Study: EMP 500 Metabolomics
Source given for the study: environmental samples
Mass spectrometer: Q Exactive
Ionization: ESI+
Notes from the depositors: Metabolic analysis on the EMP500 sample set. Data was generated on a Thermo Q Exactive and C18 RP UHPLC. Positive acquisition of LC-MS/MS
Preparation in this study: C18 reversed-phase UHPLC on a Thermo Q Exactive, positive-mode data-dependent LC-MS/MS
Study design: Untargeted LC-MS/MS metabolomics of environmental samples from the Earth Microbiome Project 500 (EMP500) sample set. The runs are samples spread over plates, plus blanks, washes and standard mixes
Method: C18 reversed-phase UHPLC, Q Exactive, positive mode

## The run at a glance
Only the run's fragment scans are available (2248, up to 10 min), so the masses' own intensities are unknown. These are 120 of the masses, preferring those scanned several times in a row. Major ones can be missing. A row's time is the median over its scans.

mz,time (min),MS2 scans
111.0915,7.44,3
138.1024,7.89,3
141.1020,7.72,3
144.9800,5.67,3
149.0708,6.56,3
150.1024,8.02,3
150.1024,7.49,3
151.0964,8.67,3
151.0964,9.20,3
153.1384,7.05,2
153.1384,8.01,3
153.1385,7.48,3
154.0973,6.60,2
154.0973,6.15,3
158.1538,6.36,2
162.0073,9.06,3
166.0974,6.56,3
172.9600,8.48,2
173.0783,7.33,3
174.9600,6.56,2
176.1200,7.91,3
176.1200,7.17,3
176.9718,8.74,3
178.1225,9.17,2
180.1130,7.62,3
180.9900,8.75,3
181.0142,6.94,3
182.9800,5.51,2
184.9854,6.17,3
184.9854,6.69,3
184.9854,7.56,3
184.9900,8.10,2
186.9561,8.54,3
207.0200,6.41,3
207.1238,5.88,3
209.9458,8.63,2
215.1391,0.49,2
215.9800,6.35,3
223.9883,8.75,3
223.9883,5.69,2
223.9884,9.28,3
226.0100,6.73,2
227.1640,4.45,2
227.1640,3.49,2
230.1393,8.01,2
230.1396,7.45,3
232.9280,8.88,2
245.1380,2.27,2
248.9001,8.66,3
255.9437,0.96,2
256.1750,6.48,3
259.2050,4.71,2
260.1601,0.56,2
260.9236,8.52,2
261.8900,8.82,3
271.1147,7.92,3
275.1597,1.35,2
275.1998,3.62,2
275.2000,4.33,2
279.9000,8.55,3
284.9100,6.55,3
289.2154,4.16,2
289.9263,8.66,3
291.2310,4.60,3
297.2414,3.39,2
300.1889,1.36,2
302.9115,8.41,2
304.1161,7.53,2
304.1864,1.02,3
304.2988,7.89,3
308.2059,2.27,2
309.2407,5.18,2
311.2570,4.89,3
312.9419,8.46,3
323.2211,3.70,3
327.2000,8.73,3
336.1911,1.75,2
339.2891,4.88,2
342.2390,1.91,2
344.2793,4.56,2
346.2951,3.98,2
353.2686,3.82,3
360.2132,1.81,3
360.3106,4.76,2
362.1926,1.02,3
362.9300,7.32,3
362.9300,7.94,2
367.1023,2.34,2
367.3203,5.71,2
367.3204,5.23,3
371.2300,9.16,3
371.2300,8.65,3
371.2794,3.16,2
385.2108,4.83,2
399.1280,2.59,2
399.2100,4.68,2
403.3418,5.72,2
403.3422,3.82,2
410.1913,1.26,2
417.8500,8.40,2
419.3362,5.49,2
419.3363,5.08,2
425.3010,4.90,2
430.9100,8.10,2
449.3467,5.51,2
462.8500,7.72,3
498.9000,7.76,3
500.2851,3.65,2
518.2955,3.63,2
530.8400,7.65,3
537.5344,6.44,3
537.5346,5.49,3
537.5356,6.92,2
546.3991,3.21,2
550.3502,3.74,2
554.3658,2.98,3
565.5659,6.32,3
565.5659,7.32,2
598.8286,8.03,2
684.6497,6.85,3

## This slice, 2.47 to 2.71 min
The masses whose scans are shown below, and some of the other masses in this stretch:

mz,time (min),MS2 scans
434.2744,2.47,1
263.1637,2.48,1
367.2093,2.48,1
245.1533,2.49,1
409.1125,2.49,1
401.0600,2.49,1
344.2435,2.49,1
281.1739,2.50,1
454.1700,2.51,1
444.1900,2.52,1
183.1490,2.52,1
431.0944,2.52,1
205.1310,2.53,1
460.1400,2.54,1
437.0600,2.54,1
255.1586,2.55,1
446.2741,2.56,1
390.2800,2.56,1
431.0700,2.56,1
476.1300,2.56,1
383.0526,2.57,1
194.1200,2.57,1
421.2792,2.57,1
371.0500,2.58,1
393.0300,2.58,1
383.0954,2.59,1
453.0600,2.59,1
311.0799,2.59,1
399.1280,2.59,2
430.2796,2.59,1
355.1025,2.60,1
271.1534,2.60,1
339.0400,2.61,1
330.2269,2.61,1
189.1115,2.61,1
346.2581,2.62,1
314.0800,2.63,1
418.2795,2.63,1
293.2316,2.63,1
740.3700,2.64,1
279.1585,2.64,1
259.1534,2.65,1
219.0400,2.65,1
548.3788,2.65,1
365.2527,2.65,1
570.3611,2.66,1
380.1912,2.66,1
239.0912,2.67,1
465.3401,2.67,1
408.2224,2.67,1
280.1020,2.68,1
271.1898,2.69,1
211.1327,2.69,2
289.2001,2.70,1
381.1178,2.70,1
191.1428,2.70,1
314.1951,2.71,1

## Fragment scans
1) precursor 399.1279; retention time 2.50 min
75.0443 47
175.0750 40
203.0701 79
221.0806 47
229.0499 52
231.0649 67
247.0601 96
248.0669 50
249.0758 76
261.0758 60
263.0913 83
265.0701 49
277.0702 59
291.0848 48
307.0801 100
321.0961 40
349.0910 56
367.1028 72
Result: Likely formula C18H22O10 ([M+H]+, ion C18H23O10+).
Structure candidates for C18H22O10 [M+H]+, most likely first: COC(=O)C1C(=O)C(C(=O)OC)C2(C)C(C(=O)OC)C(=O)C(C(=O)OC)C12C (0.33) | COC(=O)C1=C(OC)C(C(=O)OC)C2C(C(=O)OC)=C(OC)C(C(=O)OC)C12 (0.11) | COC(=O)C1=C(O)C2(C(=O)OC)CC(C)(C(=O)OC)C(=O)C(C(=O)OC)(C1)C2 (0.08) | COC(=O)C1=CC2C(C(=O)OC)C(C(=O)OC)C1C(C(=O)OC)C2C(=O)OC (0.05) | COC(=O)C1C(=O)C(C)(C(=O)OC)C2C(C(=O)OC)C(=O)C(C)(C(=O)OC)C12 (0.03) | something else (0.40)
Assigned peaks: m/z 367.1028 C17H19O9+ | m/z 349.0910 C17H17O8+ | m/z 321.0961 C16H17O7+ | m/z 307.0801 C15H15O7+ | m/z 291.0848 C15H15O6+ | m/z 277.0702 C14H13O6+ | m/z 265.0701 C13H13O6+ | m/z 263.0913 C14H15O5+ | m/z 261.0758 C14H13O5+ | m/z 249.0758 C13H13O5+ | m/z 248.0669 C13H12O5+• | m/z 247.0601 C13H11O5+ | m/z 231.0649 C13H11O4+ | m/z 221.0806 C12H13O4+ | m/z 203.0701 C12H11O3+ | m/z 175.0750 C11H11O2+ | m/z 75.0443 C3H7O2+

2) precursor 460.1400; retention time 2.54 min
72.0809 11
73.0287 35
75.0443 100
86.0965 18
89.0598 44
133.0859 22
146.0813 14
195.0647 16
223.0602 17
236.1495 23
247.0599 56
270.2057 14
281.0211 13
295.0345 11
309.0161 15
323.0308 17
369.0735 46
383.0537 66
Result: Fragments with one fitting formula: 146.0813 C6H12NO3+, 133.0859 C6H13O3+, 89.0598 C4H9O2+, 86.0965 C5H12N+, 75.0443 C3H7O2+, 73.0287 C3H5O2+, 72.0809 C4H10N+.

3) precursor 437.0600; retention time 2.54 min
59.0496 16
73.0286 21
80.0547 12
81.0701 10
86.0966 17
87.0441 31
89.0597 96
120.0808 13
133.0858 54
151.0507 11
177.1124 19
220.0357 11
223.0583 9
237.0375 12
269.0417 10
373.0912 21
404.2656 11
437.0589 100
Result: Fragments with one fitting formula: 120.0808 C8H10N+, 89.0597 C4H9O2+, 87.0441 C4H7O2+, 86.0966 C5H12N+, 81.0701 C6H9+, 73.0286 C3H5O2+, 59.0496 C3H7O+.

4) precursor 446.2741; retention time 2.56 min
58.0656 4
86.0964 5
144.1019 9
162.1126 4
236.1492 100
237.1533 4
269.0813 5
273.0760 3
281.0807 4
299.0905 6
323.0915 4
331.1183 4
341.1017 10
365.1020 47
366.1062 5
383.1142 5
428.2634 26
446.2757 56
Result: Composition C22H40NO8+; not identified further. This scan alone may not settle the call.
Assigned peaks: m/z 446.2757 precursor | m/z 428.2634 C22H38NO7+ | m/z 236.1492 C10H22NO5+

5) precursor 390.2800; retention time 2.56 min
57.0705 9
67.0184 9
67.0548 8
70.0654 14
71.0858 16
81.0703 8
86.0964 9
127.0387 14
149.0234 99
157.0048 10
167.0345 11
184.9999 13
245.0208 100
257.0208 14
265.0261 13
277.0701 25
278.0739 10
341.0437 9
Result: Fragments with one fitting formula: 86.0964 C5H12N+, 81.0703 C6H9+, 71.0858 C5H11+, 70.0654 C4H8N+, 67.0548 C5H7+, 67.0184 C4H3O+, 57.0705 C4H9+.

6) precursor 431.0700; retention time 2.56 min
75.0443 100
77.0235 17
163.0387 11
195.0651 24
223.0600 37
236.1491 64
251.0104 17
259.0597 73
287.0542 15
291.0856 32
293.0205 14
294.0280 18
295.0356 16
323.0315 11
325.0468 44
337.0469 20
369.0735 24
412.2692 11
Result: Fragments with one fitting formula: 77.0235 C2H5O3+, 75.0443 C3H7O2+.

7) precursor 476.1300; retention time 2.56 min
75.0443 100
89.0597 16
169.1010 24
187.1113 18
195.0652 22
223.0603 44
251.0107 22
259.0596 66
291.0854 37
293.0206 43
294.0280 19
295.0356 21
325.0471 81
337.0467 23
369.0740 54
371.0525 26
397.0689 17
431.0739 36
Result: Likely metal adduct ion.

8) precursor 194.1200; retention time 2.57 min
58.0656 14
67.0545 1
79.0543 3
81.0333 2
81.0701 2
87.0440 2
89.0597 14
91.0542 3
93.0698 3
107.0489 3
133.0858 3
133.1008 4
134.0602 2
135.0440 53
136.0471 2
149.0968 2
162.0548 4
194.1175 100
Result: Likely formula C11H15NO2 ([M+H]+, ion C11H16NO2+).
Structure candidates for C11H15NO2 [M+H]+, most likely first: Butyl 4-aminobenzoate, CCCCOC(=O)c1ccc(N)cc1 (0.20) | pentyl pyridine-4-carboxylate, CCCCCOC(=O)c1ccncc1 (0.04) | something else (0.76)
Assigned peaks: m/z 194.1175 precursor | m/z 135.0440 C8H7O2+ | m/z 133.1008 C10H13+ | m/z 107.0489 C7H7O+ | m/z 93.0698 C7H9+ | m/z 91.0542 C7H7+ | m/z 79.0543 C6H7+ | m/z 58.0656 C3H8N+

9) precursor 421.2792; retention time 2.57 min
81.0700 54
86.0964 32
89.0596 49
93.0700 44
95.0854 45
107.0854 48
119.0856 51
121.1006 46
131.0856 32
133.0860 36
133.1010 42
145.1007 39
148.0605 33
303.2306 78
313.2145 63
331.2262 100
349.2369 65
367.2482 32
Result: Neutral losses: 3 H2O to 367.2482. Fragments with one fitting formula: 145.1007 C11H13+, 133.1010 C10H13+, 133.0860 C6H13O3+, 131.0856 C10H11+, 121.1006 C9H13+, 119.0856 C9H11+, 107.0854 C8H11+, 95.0854 C7H11+, 93.0700 C7H9+, 89.0596 C4H9O2+, 86.0964 C5H12N+, 81.0700 C6H9+.

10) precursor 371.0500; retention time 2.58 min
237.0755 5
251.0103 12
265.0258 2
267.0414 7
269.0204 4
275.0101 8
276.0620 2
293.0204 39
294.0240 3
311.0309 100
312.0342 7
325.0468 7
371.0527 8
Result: Likely formula C16H15ClO8 ([M+H]+, ion C16H16ClO8+).
Assigned peaks: m/z 371.0527 precursor | m/z 325.0468 C15H14ClO6+ | m/z 311.0309 C14H12ClO6+ | m/z 293.0204 C14H10ClO5+ | m/z 275.0101 C14H8ClO4+ | m/z 267.0414 C13H12ClO4+ | m/z 251.0103 C12H8ClO4+ | m/z 237.0755 C12H13O5+

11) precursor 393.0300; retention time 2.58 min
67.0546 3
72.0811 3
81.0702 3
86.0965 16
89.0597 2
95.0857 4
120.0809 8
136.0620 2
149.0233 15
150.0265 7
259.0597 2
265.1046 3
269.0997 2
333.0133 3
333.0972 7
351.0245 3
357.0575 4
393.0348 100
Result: Fragments with one fitting formula: 120.0809 C8H10N+, 95.0857 C7H11+, 89.0597 C4H9O2+, 86.0965 C5H12N+, 81.0702 C6H9+, 72.0811 C4H10N+, 67.0546 C5H7+.

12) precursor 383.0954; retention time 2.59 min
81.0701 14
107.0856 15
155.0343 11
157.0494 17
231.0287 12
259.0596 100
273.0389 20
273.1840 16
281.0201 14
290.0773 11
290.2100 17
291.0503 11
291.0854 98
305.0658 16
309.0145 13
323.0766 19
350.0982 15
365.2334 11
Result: Tentative formulas, best first: C17H19O10+ 0.65. If right, neutral C17H18O10, [M+H]+. Assuming C17H19O10+: assigned ions: 323.0766 C15H15O8+, 305.0658 C15H13O7+, 291.0854 C15H15O6+, 291.0503 C14H11O7+, 273.0389 C14H9O6+, 259.0596 C14H11O5+, 231.0287 C12H7O5+, 157.0494 C7H9O4+, 155.0343 C7H7O4+, 107.0856 C8H11+, 81.0701 C6H9+.

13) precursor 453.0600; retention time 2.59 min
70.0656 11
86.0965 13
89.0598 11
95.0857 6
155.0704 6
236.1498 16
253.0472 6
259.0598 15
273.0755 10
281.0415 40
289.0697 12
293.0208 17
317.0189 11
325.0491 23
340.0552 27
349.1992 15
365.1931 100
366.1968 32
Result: Fragments with one fitting formula: 155.0704 C8H11O3+, 95.0857 C7H11+, 89.0598 C4H9O2+, 86.0965 C5H12N+, 70.0656 C4H8N+.

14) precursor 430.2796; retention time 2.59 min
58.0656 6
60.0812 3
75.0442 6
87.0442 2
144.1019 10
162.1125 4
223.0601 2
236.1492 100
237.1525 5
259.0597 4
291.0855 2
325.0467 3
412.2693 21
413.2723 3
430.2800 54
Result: Likely formula C22H39NO7 ([M+H]+, ion C22H40NO7+).
Assigned peaks: m/z 430.2800 precursor | m/z 412.2693 C22H38NO6+ | m/z 236.1492 C10H22NO5+ | m/z 144.1019 C7H14NO2+ | m/z 75.0442 C3H7O2+ | m/z 58.0656 C3H8N+

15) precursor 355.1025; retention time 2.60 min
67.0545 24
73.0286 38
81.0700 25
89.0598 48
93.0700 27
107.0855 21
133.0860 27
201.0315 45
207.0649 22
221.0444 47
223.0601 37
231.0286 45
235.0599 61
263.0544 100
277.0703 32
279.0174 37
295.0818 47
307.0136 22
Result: Ion formula probably C16H19O9+.
Assigned peaks: m/z 295.0818 C14H15O7+ | m/z 277.0703 C14H13O6+ | m/z 263.0544 C13H11O6+ | m/z 235.0599 C12H11O5+ | m/z 223.0601 C11H11O5+ | m/z 221.0444 C11H9O5+ | m/z 207.0649 C11H11O4+ | m/z 133.0860 C6H13O3+ | m/z 107.0855 C8H11+ | m/z 93.0700 C7H9+ | m/z 89.0598 C4H9O2+ | m/z 81.0700 C6H9+ | m/z 73.0286 C3H5O2+ | m/z 67.0545 C5H7+

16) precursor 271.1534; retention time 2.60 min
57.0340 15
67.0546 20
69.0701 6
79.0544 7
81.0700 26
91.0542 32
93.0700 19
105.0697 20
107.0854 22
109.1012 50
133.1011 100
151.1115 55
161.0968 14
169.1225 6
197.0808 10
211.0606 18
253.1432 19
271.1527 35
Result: Composition C14H23O5+; not identified further.
Assigned peaks: m/z 271.1527 precursor | m/z 253.1432 C14H21O4+ | m/z 197.0808 C10H13O4+ | m/z 169.1225 C10H17O2+ | m/z 161.0968 C11H13O+ | m/z 151.1115 C10H15O+ | m/z 133.1011 C10H13+ | m/z 109.1012 C8H13+ | m/z 107.0854 C8H11+ | m/z 105.0697 C8H9+ | m/z 93.0700 C7H9+ | m/z 91.0542 C7H7+ | m/z 81.0700 C6H9+ | m/z 79.0544 C6H7+ | m/z 69.0701 C5H9+ | m/z 67.0546 C5H7+ | m/z 57.0340 C3H5O+

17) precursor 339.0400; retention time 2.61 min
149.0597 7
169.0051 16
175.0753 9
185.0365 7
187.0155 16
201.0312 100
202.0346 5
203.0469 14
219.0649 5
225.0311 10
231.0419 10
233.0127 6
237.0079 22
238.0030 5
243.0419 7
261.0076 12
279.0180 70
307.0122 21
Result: Likely metal adduct ion.

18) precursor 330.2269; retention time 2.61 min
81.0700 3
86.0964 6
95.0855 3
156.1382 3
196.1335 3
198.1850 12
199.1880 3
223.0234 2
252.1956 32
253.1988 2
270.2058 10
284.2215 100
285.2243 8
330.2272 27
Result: Likely formula C17H31NO5 ([M+H]+, ion C17H32NO5+).
Assigned peaks: m/z 330.2272 precursor | m/z 284.2215 C16H30NO3+ | m/z 270.2058 C15H28NO3+ | m/z 252.1956 C15H26NO2+ | m/z 198.1850 C12H24NO+ | m/z 86.0964 C5H12N+

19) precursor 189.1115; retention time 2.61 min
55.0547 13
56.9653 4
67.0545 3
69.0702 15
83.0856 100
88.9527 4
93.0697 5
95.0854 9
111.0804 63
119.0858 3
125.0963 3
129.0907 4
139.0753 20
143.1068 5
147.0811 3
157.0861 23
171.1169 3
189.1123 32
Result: Composition C9H17O4+; not identified further.
Assigned peaks: m/z 189.1123 precursor | m/z 157.0861 C8H13O3+ | m/z 143.1068 C8H15O2+ | m/z 139.0753 C8H11O2+ | m/z 111.0804 C7H11O+ | m/z 95.0854 C7H11+ | m/z 93.0697 C7H9+ | m/z 83.0856 C6H11+ | m/z 69.0702 C5H9+ | m/z 55.0547 C4H7+

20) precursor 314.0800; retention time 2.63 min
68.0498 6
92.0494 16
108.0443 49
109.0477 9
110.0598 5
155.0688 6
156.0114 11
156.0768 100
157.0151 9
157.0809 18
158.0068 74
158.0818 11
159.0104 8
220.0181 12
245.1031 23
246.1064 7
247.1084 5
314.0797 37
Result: Fragments with one fitting formula: 158.0818 C7H12NO3+, 92.0494 C6H6N+, 68.0498 C4H6N+.

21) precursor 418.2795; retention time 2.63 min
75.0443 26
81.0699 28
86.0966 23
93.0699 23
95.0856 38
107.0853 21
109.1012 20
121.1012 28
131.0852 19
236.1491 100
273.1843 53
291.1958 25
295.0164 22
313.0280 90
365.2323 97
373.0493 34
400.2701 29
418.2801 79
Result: Ion formula probably C21H40NO7+.
Assigned peaks: m/z 418.2801 precursor | m/z 400.2701 C21H38NO6+ | m/z 365.2323 C21H33O5+ | m/z 291.1958 C18H27O3+ | m/z 273.1843 C18H25O2+ | m/z 236.1491 C10H22NO5+ | m/z 131.0852 C10H11+ | m/z 121.1012 C9H13+ | m/z 109.1012 C8H13+ | m/z 107.0853 C8H11+ | m/z 95.0856 C7H11+ | m/z 93.0699 C7H9+ | m/z 86.0966 C5H12N+ | m/z 81.0699 C6H9+ | m/z 75.0443 C3H7O2+

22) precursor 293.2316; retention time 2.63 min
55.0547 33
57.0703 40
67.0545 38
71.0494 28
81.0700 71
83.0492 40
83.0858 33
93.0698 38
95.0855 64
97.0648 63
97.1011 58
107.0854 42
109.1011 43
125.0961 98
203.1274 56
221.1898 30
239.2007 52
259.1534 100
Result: Likely formula C15H32O5 ([M+H]+, ion C15H33O5+). This scan alone may not settle the call.
Assigned peaks: m/z 239.2007 C15H27O2+ | m/z 221.1898 C15H25O+ | m/z 125.0961 C8H13O+ | m/z 109.1011 C8H13+ | m/z 107.0854 C8H11+ | m/z 97.1011 C7H13+ | m/z 97.0648 C6H9O+ | m/z 95.0855 C7H11+ | m/z 93.0698 C7H9+ | m/z 83.0858 C6H11+ | m/z 83.0492 C5H7O+ | m/z 81.0700 C6H9+ | m/z 71.0494 C4H7O+ | m/z 67.0545 C5H7+ | m/z 57.0703 C4H9+ | m/z 55.0547 C4H7+

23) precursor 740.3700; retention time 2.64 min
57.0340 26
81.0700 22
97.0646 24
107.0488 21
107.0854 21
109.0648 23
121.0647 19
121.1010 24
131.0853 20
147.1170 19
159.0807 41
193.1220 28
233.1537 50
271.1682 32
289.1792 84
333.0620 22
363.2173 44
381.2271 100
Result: Tentative formulas, best first: C33H58NO17+ 0.61. Assuming C33H58NO17+: peaks explained: 381.2271 C21H33O6+, 363.2173 C21H31O5+, 333.0620 C16H13O8+, 289.1792 C18H25O3+, 271.1682 C18H23O2+, 233.1537 C15H21O2+, 193.1220 C12H17O2+, 159.0807 C11H11O+, 147.1170 C11H15+, 131.0853 C10H11+, 121.1010 C9H13+, 121.0647 C8H9O+, 109.0648 C7H9O+, 107.0854 C8H11+, 107.0488 C7H7O+, 97.0646 C6H9O+, 81.0700 C6H9+, 57.0340 C3H5O+.

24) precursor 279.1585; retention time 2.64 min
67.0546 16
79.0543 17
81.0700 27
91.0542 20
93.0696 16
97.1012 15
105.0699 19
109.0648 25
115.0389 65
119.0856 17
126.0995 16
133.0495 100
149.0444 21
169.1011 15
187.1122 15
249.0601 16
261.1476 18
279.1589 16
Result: Likely formula C16H22O4 ([M+H]+, ion C16H23O4+).
Structure candidates for C16H22O4 [M+H]+, most likely first: 5-oxo-5-(1-phenylpentoxy)pentanoic acid, CCCCC(OC(=O)CCCC(=O)O)c1ccccc1 (0.05) | bis(but-2-ynyl) octanedioate, CC#CCOC(=O)CCCCCCC(=O)OCC#CC (0.04) | something else (0.91)
Assigned peaks: m/z 279.1589 precursor | m/z 261.1476 C16H21O3+ | m/z 187.1122 C13H15O+ | m/z 169.1011 C13H13+ | m/z 133.0495 C5H9O4+ | m/z 119.0856 C9H11+ | m/z 115.0389 C5H7O3+ | m/z 109.0648 C7H9O+ | m/z 105.0699 C8H9+ | m/z 97.1012 C7H13+ | m/z 93.0696 C7H9+ | m/z 91.0542 C7H7+ | m/z 81.0700 C6H9+ | m/z 79.0543 C6H7+ | m/z 67.0546 C5H7+

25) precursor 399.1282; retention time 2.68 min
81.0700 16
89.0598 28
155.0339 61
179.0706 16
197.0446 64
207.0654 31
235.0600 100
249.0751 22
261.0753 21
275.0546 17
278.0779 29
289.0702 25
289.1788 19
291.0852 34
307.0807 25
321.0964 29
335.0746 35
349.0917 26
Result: C18H23O10+ fits the precursor's mass; [M+H]+ of C18H22O10. Structure not assigned.
Assigned peaks: m/z 349.0917 C17H17O8+ | m/z 335.0746 C16H15O8+ | m/z 321.0964 C16H17O7+ | m/z 307.0807 C15H15O7+ | m/z 291.0852 C15H15O6+ | m/z 289.0702 C15H13O6+ | m/z 278.0779 C14H14O6+• | m/z 261.0753 C14H13O5+ | m/z 249.0751 C13H13O5+ | m/z 235.0600 C12H11O5+ | m/z 207.0654 C11H11O4+ | m/z 197.0446 C9H9O5+ | m/z 179.0706 C10H11O3+ | m/z 155.0339 C7H7O4+ | m/z 89.0598 C4H9O2+ | m/z 81.0700 C6H9+

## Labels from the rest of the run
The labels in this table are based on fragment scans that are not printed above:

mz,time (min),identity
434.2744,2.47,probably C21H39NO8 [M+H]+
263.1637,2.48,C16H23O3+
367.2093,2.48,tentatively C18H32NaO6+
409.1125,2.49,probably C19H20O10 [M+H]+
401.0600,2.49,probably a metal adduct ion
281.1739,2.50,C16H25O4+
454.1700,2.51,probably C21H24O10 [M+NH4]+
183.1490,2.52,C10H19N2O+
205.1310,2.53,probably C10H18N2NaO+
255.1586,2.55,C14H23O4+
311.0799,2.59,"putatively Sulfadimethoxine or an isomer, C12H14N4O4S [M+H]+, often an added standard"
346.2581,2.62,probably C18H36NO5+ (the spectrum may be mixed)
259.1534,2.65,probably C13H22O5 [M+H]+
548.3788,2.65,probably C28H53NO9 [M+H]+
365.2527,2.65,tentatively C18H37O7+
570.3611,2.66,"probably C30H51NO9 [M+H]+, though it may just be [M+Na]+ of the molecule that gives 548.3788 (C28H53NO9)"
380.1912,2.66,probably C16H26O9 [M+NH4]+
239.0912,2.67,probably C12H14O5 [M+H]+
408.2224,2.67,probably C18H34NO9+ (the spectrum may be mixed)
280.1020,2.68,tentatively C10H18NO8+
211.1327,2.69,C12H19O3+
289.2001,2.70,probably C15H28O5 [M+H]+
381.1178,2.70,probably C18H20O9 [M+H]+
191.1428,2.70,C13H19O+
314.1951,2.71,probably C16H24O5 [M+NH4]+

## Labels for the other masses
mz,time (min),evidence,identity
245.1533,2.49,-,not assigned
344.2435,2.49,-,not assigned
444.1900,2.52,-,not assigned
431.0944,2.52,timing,probably [M+Na]+ of the molecule that gives 409.1125 (C19H20O10)
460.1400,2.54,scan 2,not assigned
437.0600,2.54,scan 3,not assigned
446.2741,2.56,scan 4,probably C22H40NO8+
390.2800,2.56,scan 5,not assigned
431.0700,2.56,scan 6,not assigned
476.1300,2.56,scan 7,probably a metal adduct ion
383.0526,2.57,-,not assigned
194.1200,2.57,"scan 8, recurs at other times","probably C11H15NO2 [M+H]+ (perhaps background, or a peak's tail)"
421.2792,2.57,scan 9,not assigned
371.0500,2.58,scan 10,probably C16H15ClO8 [M+H]+
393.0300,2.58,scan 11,not assigned
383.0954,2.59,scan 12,not assigned
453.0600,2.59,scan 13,not assigned
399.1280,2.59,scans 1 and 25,probably C18H22O10 [M+H]+
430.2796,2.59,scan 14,probably C22H39NO7 [M+H]+
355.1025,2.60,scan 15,tentatively C16H19O9+
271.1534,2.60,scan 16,C14H23O5+
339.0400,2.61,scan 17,probably a metal adduct ion
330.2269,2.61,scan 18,probably C17H31NO5 [M+H]+
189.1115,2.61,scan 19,C9H17O4+
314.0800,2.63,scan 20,not assigned
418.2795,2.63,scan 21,tentatively C21H40NO7+
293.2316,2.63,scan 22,probably C15H32O5 [M+H]+
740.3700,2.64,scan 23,not assigned
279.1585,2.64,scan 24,probably C16H22O4 [M+H]+
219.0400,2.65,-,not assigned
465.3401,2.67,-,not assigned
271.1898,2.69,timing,probably [M+H-H2O]+ of the molecule that gives 289.2001 (C15H28O5)

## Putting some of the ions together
- At 2.49 min, 2 masses probably come from one molecule, C19H20O10: 409.1125 [M+H]+ and 431.0944 [M+Na]+.
- At 2.70 min, 2 masses probably come from one molecule, C15H28O5: 289.2001 [M+H]+ and 271.1898 [M+H-H2O]+.